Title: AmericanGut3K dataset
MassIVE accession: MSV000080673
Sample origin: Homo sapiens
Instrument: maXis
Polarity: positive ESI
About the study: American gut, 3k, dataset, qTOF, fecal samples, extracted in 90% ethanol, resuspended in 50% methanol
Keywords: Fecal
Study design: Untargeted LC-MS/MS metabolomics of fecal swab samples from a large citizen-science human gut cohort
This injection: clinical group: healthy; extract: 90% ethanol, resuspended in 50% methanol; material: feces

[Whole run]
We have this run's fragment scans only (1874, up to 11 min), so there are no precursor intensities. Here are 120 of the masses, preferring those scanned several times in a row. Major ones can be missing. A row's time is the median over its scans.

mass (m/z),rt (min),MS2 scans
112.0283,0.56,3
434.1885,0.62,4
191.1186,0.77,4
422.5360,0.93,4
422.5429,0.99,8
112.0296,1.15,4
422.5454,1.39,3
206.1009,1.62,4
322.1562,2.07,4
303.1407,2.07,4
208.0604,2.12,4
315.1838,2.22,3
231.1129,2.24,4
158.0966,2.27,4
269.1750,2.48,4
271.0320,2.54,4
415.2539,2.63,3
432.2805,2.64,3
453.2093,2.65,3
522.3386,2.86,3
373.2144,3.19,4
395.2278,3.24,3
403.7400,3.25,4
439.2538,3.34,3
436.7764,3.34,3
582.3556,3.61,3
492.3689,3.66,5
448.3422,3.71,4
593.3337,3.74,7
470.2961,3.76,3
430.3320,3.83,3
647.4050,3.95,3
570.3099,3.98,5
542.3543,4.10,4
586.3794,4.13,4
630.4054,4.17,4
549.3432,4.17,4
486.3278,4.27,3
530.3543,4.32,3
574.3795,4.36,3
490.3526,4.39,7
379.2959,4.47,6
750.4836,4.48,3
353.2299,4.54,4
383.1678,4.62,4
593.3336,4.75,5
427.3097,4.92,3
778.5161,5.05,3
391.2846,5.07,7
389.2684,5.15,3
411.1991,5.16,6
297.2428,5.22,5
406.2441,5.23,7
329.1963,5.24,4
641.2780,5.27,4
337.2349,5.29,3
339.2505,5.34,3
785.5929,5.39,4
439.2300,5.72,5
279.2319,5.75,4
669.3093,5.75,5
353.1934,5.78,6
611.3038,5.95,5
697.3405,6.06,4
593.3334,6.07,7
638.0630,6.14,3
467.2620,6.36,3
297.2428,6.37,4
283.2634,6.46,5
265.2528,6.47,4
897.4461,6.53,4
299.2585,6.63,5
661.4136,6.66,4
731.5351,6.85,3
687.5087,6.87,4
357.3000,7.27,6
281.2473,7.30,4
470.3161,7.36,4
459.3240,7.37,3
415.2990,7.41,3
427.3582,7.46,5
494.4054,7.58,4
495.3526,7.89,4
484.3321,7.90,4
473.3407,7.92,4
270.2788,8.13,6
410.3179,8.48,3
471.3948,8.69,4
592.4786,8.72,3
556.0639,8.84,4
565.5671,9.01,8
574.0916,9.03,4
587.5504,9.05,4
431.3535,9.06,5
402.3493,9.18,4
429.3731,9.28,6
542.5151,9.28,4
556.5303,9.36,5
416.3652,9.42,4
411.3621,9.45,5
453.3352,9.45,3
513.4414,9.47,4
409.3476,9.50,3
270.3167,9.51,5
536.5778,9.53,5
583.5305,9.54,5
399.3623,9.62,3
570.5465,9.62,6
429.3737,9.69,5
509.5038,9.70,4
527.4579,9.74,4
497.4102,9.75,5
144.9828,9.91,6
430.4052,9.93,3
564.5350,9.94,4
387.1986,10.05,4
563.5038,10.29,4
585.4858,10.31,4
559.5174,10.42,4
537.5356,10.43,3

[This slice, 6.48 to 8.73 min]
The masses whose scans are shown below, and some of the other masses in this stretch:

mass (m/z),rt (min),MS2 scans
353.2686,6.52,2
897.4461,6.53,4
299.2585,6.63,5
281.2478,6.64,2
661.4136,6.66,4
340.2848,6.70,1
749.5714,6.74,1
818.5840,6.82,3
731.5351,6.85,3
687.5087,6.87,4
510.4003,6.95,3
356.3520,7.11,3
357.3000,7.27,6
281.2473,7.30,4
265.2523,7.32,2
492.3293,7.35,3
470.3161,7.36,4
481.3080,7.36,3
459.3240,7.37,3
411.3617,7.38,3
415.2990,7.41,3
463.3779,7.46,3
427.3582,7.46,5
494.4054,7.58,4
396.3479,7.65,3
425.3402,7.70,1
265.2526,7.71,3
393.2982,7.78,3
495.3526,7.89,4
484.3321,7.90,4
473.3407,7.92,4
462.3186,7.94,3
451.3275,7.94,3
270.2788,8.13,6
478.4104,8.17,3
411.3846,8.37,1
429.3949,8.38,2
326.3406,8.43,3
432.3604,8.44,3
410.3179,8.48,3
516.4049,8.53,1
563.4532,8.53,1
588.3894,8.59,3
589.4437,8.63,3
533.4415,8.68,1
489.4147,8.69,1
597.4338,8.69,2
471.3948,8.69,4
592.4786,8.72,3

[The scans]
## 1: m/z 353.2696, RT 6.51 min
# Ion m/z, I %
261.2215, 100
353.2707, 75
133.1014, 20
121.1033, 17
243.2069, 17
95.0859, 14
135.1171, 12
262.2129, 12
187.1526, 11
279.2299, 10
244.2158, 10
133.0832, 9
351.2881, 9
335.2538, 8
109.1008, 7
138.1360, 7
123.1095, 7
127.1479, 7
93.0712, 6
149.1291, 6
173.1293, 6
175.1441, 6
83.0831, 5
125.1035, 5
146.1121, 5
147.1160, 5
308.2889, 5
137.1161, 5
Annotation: Ion formula C21H37O4+; adduct and structure open. Estimated probability 0.97.
Peak assignments:
95.0859 C7H11+
109.1008 C8H13+
127.1479 C9H19+
133.1014 C10H13+
135.1171 C10H15+
147.1160 C11H15+
261.2215 C18H29O+
353.2707 precursor

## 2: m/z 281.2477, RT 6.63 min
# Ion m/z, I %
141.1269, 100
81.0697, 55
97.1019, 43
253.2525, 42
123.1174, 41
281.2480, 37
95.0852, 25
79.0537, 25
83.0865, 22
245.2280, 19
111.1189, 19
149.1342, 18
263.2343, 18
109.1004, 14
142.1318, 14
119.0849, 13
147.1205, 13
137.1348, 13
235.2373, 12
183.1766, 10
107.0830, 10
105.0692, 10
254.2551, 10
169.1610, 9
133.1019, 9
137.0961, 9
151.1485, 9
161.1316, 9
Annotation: Ion formula C18H33O2+; adduct and structure open. Estimated probability 1.00.
Peak assignments:
79.0537 C6H7+
81.0697 C6H9+
83.0865 C6H11+
95.0852 C7H11+
97.1019 C7H13+
105.0692 C8H9+
109.1004 C8H13+
119.0849 C9H11+
123.1174 C9H15+
133.1019 C10H13+
137.0961 C9H13O+
141.1269 C9H17O+
151.1485 C11H19+
253.2525 C17H33O+
281.2480 precursor

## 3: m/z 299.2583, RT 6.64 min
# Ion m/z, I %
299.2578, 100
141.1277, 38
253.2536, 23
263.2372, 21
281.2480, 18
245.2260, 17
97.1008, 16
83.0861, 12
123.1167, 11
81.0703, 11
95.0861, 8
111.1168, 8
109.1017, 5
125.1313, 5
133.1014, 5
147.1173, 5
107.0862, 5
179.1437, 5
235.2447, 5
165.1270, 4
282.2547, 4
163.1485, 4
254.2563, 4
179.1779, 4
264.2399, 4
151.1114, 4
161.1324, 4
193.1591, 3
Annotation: Ion formula C18H35O3+; adduct and structure open. Estimated probability 1.00. Class: Fatty Acyls.
Peak assignments:
81.0703 C6H9+
83.0861 C6H11+
95.0861 C7H11+
97.1008 C7H13+
107.0862 C8H11+
109.1017 C8H13+
111.1168 C8H15+
123.1167 C9H15+
133.1014 C10H13+
141.1277 C9H17O+
147.1173 C11H15+
151.1114 C10H15O+
161.1324 C12H17+
163.1485 C12H19+
245.2260 C18H29+
253.2536 C17H33O+
263.2372 C18H31O+
281.2480 C18H33O2+
299.2578 precursor

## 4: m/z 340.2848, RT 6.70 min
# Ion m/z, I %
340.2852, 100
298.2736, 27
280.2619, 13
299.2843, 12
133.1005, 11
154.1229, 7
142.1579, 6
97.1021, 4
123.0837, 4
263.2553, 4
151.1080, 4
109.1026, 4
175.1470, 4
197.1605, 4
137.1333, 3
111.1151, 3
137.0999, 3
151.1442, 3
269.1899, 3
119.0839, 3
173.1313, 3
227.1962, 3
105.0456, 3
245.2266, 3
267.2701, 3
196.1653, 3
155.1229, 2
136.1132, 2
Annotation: Ion formula C20H38NO3+; adduct and structure open.

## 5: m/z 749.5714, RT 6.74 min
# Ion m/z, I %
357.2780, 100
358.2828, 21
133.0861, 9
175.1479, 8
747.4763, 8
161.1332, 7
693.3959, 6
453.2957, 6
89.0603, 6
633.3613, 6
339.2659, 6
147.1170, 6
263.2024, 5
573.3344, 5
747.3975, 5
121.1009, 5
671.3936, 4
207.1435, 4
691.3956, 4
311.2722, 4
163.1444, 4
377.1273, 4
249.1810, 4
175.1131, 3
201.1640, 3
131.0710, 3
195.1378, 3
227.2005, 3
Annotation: Ion formula C48H77O6+; adduct and structure open. Estimated probability 0.97.
Peak assignments:
121.1009 C9H13+
147.1170 C11H15+
161.1332 C12H17+
175.1479 C13H19+
357.2780 C24H37O2+

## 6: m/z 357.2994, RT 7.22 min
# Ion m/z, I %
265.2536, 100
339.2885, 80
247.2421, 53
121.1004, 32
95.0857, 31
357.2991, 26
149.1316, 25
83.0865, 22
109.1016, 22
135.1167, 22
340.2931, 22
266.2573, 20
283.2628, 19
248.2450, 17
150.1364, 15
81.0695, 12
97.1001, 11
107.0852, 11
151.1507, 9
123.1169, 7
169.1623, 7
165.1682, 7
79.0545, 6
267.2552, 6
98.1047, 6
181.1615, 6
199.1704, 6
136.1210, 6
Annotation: C21H41O4+; most likely C21H40O4 as [M+H]+. No structure assigned. Estimated probability 0.97.
Peak assignments:
79.0545 C6H7+
81.0695 C6H9+
83.0865 C6H11+
95.0857 C7H11+
107.0852 C8H11+
109.1016 C8H13+
121.1004 C9H13+
123.1169 C9H15+
135.1167 C10H15+
149.1316 C11H17+
199.1704 C12H23O2+
247.2421 C18H31+
265.2536 C18H33O+
283.2628 C18H35O2+
357.2991 precursor

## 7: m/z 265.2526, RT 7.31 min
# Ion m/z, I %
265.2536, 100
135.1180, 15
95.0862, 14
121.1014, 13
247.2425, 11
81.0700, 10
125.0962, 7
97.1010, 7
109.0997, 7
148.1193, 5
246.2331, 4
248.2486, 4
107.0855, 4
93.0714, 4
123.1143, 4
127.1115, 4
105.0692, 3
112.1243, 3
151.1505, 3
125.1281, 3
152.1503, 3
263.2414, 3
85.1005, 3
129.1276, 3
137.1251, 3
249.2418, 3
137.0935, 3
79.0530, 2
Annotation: Ion formula C18H33O+; adduct and structure open. Estimated probability 0.99.
Peak assignments:
81.0700 C6H9+
85.1005 C6H13+
95.0862 C7H11+
97.1010 C7H13+
105.0692 C8H9+
107.0855 C8H11+
121.1014 C9H13+
125.0962 C8H13O+
127.1115 C8H15O+
129.1276 C8H17O+
247.2425 C18H31+
265.2536 precursor

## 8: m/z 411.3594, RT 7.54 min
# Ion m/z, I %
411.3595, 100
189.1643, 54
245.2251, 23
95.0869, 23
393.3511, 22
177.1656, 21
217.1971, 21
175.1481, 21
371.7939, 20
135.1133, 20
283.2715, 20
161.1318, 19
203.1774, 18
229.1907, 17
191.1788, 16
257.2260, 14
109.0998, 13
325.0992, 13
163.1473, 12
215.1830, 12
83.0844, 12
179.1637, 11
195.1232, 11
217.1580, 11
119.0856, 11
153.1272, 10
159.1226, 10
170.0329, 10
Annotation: Fragments with one fitting formula: 153.1272 C10H17O+, 135.1133 C5H15N2O2+, 119.0856 C9H11+. No confident formula. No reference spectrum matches.

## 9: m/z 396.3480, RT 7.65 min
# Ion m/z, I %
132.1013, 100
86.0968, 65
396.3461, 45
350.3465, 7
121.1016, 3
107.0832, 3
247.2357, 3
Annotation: FA 18:1 amide of leucine, C24H45NO3, [M+H]+ (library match).
Peak assignments:
86.0968 C5H12N+
121.1016 C9H13+
132.1013 C6H14NO2+
396.3461 precursor

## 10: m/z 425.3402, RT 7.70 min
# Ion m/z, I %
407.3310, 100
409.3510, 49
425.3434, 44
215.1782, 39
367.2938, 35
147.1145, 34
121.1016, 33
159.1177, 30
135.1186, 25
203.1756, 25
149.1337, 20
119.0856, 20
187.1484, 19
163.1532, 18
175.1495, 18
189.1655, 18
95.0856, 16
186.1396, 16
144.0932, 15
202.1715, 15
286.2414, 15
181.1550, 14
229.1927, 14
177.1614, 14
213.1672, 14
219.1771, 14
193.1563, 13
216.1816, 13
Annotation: Ion formula probably C29H45O2+.

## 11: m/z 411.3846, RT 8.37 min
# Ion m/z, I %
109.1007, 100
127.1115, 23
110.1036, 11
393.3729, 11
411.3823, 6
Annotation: Ion formula C26H51O3+; adduct and structure open. Estimated probability 1.00.
Peak assignments:
109.1007 C8H13+
127.1115 C8H15O+
393.3729 C26H49O2+
411.3823 precursor

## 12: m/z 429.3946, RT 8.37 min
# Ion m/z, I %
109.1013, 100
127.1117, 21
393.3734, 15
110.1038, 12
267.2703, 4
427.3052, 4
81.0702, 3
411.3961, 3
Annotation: C26H53O4+; most likely C26H52O4 as [M+H]+. No structure assigned. Estimated probability 0.97. Class: Fatty Acyls.
Peak assignments:
109.1013 C8H13+
127.1117 C8H15O+
393.3734 C26H49O2+

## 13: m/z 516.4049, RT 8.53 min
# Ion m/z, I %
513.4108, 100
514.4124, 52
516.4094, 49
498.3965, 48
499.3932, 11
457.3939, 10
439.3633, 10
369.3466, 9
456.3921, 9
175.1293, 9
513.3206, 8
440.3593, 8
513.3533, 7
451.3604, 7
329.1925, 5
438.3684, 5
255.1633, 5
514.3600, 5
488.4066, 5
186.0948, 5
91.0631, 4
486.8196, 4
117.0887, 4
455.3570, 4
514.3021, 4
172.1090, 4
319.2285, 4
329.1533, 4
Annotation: Ion formula probably C32H54NO4+. Some main peaks are unassigned, so the spectrum may be mixed.

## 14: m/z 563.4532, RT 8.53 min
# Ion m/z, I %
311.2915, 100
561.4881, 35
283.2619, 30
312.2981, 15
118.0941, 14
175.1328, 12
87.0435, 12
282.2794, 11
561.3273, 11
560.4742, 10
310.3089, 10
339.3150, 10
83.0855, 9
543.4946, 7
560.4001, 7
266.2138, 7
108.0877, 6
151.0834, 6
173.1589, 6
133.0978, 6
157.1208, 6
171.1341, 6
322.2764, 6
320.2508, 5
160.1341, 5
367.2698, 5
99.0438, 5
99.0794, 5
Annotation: Ion formula probably C31H63O8+. A better scan would help confirm this.

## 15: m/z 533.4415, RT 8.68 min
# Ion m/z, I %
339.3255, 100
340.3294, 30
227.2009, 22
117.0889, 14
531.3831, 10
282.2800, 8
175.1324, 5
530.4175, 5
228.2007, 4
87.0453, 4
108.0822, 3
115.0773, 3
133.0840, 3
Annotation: C30H61O7+; most likely C30H60O7 as [M+H]+. No structure assigned. Estimated probability 0.95.
Peak assignments:
175.1324 C9H19O3+
227.2009 C14H27O2+
339.3255 C22H43O2+
Ranked candidates for C30H60O7 [M+H]+:
CCCCCCCCCCCCCCCCCCCC(=O)OCCOCCOCCOCCOCCO (in silico), p=15%
something else, p=85%

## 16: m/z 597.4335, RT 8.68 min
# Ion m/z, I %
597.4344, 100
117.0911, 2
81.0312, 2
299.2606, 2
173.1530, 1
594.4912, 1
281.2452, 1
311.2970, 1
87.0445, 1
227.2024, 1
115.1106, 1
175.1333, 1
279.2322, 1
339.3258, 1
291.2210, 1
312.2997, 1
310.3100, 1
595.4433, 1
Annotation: Ion formula C32H62NaO8+; adduct and structure open. Another ion of the same compound would help confirm this. Estimated probability 0.91.
Peak assignments:
81.0312 C3H6NaO+
87.0445 C4H7O2+
117.0911 C6H13O2+
173.1530 C10H21O2+
175.1333 C9H19O3+
279.2322 C18H31O2+
281.2452 C16H34NaO2+
339.3258 C22H43O2+
597.4344 precursor

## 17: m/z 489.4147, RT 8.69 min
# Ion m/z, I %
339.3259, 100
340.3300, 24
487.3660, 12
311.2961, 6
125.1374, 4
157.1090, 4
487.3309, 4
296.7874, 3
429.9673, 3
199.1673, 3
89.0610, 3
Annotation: C28H57O6+; most likely C28H56O6 as [M+H]+. No structure assigned. Estimated probability 0.94.
Peak assignments:
339.3259 C22H43O2+
Ranked candidates for C28H56O6 [M+H]+:
CCCCCCCCCCCCCCCCCCCC(=O)OCCOCCOCCOCCO (in silico), p=14%
CCCCCCCCC=CCCCCCCCCOCCOCCOCCOCCOCCO, p=3%
something else, p=83%

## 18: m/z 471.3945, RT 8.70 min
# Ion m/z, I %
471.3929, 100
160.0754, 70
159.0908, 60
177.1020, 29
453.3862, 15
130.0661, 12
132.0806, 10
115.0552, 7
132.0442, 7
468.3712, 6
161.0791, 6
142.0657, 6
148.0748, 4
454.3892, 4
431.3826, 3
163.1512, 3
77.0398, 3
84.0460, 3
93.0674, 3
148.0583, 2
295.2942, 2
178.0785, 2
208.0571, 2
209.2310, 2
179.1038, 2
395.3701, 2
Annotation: Tentatively N-arachinoyl-5-hydroxytryptamide, CCCCCCCCCCCCCCCCCCCC(=O)NCCc1c[nH]c2ccc(O)cc12 or a related isomer (C30H50N2O2, [M+H]+). A better scan would help confirm this. Estimated probability 0.54.
Peak assignments:
115.0552 C9H7+
130.0661 C9H8N+
132.0442 C8H6NO+
132.0806 C9H10N+
142.0657 C10H8N+
160.0754 C10H10NO+
177.1020 C10H13N2O+
471.3929 precursor
Ranked candidates for C30H50N2O2 [M+H]+:
N-arachinoyl-5-hydroxytryptamide, CCCCCCCCCCCCCCCCCCCC(=O)NCCc1c[nH]c2ccc(O)cc12, p=19%
something else, p=81%

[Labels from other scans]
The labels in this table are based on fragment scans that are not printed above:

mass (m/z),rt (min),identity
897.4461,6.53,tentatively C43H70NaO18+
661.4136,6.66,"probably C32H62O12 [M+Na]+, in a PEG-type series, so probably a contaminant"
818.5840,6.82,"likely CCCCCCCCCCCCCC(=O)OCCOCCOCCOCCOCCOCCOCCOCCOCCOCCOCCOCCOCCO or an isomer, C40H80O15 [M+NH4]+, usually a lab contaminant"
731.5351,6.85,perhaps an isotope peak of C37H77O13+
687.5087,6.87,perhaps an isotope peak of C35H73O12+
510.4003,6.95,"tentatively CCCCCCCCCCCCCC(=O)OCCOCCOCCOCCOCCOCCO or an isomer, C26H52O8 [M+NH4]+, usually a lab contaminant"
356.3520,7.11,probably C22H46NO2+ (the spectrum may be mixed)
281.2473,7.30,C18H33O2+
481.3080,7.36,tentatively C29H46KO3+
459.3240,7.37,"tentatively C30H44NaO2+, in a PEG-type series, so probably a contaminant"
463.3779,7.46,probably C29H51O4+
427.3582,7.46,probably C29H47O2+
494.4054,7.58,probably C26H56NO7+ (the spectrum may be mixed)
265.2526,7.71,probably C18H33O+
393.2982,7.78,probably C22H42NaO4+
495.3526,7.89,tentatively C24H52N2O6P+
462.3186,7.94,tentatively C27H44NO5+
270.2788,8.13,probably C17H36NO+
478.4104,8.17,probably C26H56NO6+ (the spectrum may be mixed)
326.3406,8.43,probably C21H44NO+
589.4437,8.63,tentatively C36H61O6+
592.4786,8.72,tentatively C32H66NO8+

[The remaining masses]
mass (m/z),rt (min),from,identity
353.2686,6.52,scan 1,C21H37O4+
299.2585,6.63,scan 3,C18H35O3+
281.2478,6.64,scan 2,C18H33O2+
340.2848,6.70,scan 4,probably C20H38NO3+
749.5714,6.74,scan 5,C48H77O6+
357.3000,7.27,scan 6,probably C21H40O4 [M+H]+
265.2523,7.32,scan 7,C18H33O+
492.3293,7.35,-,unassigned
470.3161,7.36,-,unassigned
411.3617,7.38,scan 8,unassigned
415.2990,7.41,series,"likely an ethoxylated polymer, one of a series 44.026 Da apart in neutral mass"
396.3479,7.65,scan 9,"putatively FA 18:1 amide of leucine, C24H45NO3 [M+H]+"
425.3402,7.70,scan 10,tentatively C29H45O2+
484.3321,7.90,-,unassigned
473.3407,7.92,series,"likely an ethoxylated polymer, one of a series 44.026 Da apart in neutral mass"
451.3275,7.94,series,"likely an ethoxylated polymer, one of a series 44.026 Da apart in neutral mass"
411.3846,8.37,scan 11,C26H51O3+
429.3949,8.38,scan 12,probably C26H52O4 [M+H]+
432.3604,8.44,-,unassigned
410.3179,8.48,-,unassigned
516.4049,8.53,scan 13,tentatively C32H54NO4+ (the spectrum may be mixed)
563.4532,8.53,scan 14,tentatively C31H63O8+
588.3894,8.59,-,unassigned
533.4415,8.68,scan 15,probably C30H60O7 [M+H]+
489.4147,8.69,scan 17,probably C28H56O6 [M+H]+
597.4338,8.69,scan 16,probably C32H62NaO8+
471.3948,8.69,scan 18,"tentatively N-arachinoyl-5-hydroxytryptamide or an isomer, C30H50N2O2 [M+H]+"